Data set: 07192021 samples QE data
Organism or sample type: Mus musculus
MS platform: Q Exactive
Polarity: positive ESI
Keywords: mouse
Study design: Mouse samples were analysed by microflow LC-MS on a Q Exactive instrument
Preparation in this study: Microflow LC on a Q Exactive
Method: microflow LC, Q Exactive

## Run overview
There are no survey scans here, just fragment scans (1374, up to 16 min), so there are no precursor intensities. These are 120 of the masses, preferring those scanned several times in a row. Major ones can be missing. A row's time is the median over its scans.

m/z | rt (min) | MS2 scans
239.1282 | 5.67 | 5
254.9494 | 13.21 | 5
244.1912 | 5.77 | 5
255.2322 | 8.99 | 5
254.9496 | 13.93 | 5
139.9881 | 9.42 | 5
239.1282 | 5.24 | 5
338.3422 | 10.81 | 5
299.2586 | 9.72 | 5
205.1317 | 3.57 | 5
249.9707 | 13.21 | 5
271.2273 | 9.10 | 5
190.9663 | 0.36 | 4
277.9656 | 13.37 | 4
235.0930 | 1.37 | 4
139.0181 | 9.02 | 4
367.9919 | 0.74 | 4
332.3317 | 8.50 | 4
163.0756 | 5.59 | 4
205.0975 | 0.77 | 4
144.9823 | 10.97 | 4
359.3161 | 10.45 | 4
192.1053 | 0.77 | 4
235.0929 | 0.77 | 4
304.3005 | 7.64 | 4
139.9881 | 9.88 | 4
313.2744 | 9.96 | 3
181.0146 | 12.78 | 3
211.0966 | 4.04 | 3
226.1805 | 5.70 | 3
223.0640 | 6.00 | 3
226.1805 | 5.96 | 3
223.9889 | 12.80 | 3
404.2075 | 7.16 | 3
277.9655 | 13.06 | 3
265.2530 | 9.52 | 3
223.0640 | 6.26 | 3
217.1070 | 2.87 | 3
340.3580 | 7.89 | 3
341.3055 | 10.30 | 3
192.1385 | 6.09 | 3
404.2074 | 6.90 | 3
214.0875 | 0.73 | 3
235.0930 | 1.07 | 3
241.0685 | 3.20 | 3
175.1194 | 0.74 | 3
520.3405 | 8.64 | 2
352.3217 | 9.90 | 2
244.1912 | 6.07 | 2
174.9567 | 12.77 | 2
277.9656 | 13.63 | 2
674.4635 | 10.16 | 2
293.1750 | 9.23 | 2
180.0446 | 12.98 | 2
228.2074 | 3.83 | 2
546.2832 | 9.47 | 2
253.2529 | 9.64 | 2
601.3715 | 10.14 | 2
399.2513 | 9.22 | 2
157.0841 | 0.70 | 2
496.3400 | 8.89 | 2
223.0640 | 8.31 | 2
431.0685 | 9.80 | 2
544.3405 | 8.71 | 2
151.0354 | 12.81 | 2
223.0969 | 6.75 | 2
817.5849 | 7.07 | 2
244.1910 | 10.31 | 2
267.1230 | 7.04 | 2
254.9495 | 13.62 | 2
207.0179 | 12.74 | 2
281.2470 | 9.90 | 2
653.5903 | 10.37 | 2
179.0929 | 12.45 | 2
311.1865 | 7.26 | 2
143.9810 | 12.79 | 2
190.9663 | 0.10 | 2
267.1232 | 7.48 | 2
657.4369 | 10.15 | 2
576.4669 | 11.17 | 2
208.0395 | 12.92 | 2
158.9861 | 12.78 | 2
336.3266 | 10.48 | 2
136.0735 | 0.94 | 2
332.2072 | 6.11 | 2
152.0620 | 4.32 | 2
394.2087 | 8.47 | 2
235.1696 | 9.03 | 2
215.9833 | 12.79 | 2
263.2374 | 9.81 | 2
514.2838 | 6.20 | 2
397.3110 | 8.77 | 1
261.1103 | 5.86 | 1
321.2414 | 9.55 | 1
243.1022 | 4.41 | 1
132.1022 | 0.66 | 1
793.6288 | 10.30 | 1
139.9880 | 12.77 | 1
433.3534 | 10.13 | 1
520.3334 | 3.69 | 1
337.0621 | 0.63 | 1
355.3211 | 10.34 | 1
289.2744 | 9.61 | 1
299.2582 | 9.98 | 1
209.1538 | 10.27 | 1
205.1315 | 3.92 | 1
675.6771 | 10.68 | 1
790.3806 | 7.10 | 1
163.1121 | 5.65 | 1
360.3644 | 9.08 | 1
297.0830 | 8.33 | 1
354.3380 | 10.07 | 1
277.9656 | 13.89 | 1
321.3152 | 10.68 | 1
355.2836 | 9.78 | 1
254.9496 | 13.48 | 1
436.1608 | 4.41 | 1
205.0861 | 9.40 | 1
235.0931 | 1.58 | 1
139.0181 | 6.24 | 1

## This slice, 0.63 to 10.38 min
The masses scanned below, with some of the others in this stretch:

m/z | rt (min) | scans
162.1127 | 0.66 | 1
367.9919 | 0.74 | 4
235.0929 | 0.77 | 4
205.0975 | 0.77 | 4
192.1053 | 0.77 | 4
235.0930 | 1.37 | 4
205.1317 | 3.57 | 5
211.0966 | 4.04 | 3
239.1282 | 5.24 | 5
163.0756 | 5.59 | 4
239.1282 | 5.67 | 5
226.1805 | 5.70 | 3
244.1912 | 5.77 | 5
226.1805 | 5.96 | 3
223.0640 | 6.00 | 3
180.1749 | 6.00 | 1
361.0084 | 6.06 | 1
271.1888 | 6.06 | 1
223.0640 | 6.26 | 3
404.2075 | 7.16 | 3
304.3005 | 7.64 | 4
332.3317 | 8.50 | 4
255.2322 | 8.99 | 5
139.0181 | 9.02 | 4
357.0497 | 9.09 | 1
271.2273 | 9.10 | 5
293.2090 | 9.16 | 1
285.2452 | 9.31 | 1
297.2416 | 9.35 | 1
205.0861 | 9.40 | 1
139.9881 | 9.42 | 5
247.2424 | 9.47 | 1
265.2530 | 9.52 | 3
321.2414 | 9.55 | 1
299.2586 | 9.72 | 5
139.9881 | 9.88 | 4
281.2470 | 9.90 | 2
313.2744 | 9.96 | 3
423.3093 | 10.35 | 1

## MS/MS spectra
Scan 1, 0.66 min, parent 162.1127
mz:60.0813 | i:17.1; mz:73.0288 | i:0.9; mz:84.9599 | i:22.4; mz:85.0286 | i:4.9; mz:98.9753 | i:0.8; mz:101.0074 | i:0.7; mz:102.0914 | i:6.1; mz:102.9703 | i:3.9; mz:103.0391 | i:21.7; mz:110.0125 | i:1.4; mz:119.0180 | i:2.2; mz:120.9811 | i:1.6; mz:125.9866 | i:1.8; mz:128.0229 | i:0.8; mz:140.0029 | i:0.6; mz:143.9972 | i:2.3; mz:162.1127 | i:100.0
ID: The ion is C7H16NO3+. (p = 1.00). Likely class: Organonitrogen compounds.
Assigned peaks: 162.1127 = C7H16NO3+ (precursor); 103.0391 = C4H7O3+; 102.0914 = C5H12NO+; 85.0286 = C4H5O2+; 73.0288 = C3H5O2+; 60.0813 = C3H10N+

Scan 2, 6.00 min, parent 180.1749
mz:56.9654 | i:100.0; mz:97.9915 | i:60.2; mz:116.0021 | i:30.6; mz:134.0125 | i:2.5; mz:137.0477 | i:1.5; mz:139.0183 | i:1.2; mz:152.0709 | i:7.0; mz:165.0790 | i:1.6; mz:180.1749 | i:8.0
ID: Ion formula probably C12H22N+. Another ion of the same compound would help confirm this. Some main peaks are unassigned, so the spectrum may be mixed.

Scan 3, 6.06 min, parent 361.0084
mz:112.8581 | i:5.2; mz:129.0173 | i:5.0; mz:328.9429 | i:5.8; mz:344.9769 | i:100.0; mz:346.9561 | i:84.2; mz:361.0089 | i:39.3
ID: Reads as inorganic or metal-containing ion. (p = 0.80)

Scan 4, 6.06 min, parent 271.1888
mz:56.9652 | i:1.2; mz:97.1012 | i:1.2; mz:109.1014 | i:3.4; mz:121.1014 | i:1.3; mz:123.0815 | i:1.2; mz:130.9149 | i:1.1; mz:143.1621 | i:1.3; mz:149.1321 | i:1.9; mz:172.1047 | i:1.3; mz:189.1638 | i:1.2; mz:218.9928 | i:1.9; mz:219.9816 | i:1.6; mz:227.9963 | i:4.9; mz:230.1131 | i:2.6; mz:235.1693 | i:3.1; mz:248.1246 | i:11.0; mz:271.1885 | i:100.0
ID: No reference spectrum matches. No formula scored well.

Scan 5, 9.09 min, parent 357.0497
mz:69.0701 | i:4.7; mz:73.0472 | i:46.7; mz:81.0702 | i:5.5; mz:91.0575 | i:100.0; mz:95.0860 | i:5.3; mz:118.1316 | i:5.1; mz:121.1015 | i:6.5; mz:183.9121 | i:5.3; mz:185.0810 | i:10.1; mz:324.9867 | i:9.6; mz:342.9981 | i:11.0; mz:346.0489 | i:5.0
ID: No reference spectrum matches. No formula scored well.

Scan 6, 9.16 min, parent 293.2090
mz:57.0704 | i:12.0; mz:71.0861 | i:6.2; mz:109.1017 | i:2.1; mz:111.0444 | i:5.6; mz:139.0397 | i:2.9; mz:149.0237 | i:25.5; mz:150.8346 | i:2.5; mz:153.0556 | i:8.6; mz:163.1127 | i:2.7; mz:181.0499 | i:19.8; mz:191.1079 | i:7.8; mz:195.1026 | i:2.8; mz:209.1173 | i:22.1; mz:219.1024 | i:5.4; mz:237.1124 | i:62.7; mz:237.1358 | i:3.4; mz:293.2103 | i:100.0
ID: The ion is C16H30NaO3+. Another ion of the same compound would help confirm this.

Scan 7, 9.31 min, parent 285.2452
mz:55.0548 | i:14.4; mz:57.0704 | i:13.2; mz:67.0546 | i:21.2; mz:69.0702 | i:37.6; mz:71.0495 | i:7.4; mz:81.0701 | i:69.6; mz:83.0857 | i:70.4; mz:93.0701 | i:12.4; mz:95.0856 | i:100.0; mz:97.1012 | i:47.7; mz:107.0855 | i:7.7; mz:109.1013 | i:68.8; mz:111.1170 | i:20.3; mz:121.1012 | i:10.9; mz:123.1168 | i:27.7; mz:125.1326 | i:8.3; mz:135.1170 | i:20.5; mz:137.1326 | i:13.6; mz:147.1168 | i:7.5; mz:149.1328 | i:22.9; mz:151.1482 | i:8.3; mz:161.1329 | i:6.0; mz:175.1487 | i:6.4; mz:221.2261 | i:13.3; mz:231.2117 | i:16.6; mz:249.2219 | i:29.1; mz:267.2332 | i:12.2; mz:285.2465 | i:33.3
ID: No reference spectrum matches. No formula scored well.

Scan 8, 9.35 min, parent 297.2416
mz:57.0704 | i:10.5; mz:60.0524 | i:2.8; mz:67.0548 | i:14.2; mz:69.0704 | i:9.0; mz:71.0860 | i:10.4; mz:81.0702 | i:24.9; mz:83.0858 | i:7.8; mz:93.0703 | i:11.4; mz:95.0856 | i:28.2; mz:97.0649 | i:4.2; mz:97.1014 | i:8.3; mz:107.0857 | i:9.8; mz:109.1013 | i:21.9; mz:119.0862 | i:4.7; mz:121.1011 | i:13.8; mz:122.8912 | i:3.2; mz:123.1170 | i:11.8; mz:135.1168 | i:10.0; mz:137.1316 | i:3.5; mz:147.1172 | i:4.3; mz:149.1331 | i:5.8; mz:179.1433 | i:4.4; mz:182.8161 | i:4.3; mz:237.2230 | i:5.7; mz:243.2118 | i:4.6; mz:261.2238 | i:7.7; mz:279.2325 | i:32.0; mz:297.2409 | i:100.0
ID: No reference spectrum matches. No formula scored well.

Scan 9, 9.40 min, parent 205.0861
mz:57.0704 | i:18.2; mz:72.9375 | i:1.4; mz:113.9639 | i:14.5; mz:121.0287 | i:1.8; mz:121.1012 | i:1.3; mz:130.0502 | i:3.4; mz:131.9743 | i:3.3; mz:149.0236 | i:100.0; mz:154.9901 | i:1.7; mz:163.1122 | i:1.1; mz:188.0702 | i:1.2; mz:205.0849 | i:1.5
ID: [M+H-H2O]+ of C12H14O4, probably Monobutyl phthalate, CCCCOC(=O)c1ccccc1C(=O)O. (p = 0.72). Likely class: Benzene and substituted derivatives.
Possible structures for C12H14O4 [M+H-H2O]+ (probability): Monobutyl phthalate, CCCCOC(=O)c1ccccc1C(=O)O, p=72%; something else, p=28%
Assigned peaks: 205.0849 = C12H13O3+ (precursor); 149.0236 = C8H5O3+ (*C(=O)c1ccccc1C(=O)O); 57.0704 = C4H9+ (*CCCC)

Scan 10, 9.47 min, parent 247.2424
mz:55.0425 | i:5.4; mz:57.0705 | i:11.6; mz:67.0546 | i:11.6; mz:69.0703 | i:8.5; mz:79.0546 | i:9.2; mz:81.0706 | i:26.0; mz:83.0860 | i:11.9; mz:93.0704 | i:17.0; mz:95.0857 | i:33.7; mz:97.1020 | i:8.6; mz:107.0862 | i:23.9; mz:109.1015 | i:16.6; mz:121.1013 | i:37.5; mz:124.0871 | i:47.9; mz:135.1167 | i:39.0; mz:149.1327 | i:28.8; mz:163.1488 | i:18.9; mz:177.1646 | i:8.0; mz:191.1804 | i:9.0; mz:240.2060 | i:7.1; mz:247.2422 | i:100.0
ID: The ion is C18H31+. (p = 1.00).
Assigned peaks: 247.2422 = C18H31+ (precursor); 191.1804 = C14H23+; 177.1646 = C13H21+; 163.1488 = C12H19+; 149.1327 = C11H17+; 135.1167 = C10H15+; 121.1013 = C9H13+; 109.1015 = C8H13+; 107.0862 = C8H11+; 97.1020 = C7H13+; 95.0857 = C7H11+; 93.0704 = C7H9+; 83.0860 = C6H11+; 81.0706 = C6H9+; 79.0546 = C6H7+; 69.0703 = C5H9+; 67.0546 = C5H7+; 57.0705 = C4H9+

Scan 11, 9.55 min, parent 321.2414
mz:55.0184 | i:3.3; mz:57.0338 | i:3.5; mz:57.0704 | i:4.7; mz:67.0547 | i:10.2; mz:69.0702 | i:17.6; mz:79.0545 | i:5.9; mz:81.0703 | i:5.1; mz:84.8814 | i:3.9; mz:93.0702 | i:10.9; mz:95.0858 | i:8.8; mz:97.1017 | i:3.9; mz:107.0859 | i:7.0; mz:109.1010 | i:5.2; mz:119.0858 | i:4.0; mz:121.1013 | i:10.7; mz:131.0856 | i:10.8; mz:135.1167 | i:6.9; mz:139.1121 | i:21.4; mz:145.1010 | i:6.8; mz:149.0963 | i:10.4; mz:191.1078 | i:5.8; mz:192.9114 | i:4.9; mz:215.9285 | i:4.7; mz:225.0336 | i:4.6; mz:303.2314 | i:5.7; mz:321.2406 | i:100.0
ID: Ion formula probably C18H34NaO3+. Another ion of the same compound would help confirm this. (p = 0.82).
Assigned peaks: 321.2406 = C18H34NaO3+ (precursor); 149.0963 = C10H13O+; 145.1010 = C11H13+; 139.1121 = C9H15O+; 135.1167 = C10H15+; 131.0856 = C10H11+; 121.1013 = C9H13+; 119.0858 = C9H11+; 109.1010 = C8H13+; 107.0859 = C8H11+; 97.1017 = C7H13+; 95.0858 = C7H11+; 93.0702 = C7H9+; 81.0703 = C6H9+; 79.0545 = C6H7+; 69.0702 = C5H9+; 67.0547 = C5H7+; 57.0704 = C4H9+; 57.0338 = C3H5O+; 55.0184 = C3H3O+

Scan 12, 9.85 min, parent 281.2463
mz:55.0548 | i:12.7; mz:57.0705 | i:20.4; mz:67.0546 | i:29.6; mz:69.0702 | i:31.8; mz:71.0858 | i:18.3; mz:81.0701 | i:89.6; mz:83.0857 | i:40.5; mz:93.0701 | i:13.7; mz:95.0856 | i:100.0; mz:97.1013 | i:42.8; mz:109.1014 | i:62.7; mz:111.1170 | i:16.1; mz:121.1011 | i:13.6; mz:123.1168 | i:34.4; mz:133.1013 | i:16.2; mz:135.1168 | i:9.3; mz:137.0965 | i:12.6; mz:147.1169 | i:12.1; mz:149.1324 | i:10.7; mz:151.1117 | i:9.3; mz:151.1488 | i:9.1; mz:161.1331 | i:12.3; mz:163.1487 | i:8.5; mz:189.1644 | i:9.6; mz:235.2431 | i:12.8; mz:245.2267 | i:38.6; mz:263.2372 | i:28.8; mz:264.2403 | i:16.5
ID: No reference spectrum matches. No formula scored well.

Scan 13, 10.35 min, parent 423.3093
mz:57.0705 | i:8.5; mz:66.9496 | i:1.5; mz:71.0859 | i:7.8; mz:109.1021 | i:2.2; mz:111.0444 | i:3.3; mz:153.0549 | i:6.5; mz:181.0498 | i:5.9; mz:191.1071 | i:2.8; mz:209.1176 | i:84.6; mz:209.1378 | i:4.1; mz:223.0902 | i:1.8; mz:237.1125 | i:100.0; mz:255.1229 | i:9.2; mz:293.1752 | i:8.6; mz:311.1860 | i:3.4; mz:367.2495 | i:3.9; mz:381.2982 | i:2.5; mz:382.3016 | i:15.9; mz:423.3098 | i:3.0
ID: Ion C25H43O5+, likely [M+H]+ of C25H42O5; structure open. (p = 0.85).
Assigned peaks: 423.3098 = C25H43O5+ (precursor); 293.1752 = C17H25O4+; 255.1229 = C13H19O5+; 237.1125 = C13H17O4+; 209.1378 = C9H21O5+; 209.1176 = C12H17O3+; 181.0498 = C9H9O4+; 153.0549 = C8H9O3+; 71.0859 = C5H11+; 57.0705 = C4H9+

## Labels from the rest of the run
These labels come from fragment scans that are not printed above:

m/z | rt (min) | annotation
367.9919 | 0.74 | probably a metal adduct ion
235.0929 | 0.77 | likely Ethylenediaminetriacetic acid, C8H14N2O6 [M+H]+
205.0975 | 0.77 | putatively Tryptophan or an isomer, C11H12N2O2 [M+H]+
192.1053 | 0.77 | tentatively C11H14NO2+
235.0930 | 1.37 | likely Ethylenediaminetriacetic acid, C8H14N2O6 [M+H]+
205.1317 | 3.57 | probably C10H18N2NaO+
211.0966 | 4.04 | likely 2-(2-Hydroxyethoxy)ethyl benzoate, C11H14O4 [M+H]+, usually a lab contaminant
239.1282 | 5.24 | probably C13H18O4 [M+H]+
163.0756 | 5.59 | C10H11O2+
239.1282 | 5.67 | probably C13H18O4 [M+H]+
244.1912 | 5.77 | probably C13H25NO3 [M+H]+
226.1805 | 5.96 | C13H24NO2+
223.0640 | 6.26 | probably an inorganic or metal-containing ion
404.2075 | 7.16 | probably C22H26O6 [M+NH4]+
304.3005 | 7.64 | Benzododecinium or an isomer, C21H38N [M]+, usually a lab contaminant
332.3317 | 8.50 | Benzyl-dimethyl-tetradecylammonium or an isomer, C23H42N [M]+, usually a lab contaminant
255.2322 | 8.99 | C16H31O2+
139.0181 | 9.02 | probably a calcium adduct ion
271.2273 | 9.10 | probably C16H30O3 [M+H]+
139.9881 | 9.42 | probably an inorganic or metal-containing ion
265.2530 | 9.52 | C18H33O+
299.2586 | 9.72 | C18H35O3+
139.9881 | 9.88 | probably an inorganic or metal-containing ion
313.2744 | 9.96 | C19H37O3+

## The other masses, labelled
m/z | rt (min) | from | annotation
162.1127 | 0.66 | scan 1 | C7H16NO3+
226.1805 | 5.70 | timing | probably [M+H-H2O]+ of the molecule that gives 244.1912 (C13H25NO3)
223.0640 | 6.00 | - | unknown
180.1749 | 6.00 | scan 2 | tentatively C12H22N+ (the spectrum may be mixed)
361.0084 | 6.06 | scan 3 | probably an inorganic or metal-containing ion
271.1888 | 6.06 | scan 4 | unknown
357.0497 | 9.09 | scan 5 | unknown
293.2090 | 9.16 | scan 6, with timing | probably [M+Na]+ of the molecule that gives 271.2273 (C16H30O3)
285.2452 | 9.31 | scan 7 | unknown
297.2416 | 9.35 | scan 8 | unknown
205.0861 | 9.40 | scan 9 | likely Monobutyl phthalate, C12H14O4 [M+H-H2O]+, usually a lab contaminant
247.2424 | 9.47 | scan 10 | C18H31+
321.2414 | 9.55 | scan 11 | tentatively C18H34NaO3+
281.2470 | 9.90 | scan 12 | unknown
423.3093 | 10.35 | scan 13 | probably C25H42O5 [M+H]+

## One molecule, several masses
- At 5.77 min, 2 masses probably come from one molecule, C13H25NO3: 244.1912 [M+H]+ and 226.1805 [M+H-H2O]+.
- At 9.10 min, 2 masses probably come from one molecule, C16H30O3: 271.2273 [M+H]+ and 293.2090 [M+Na]+.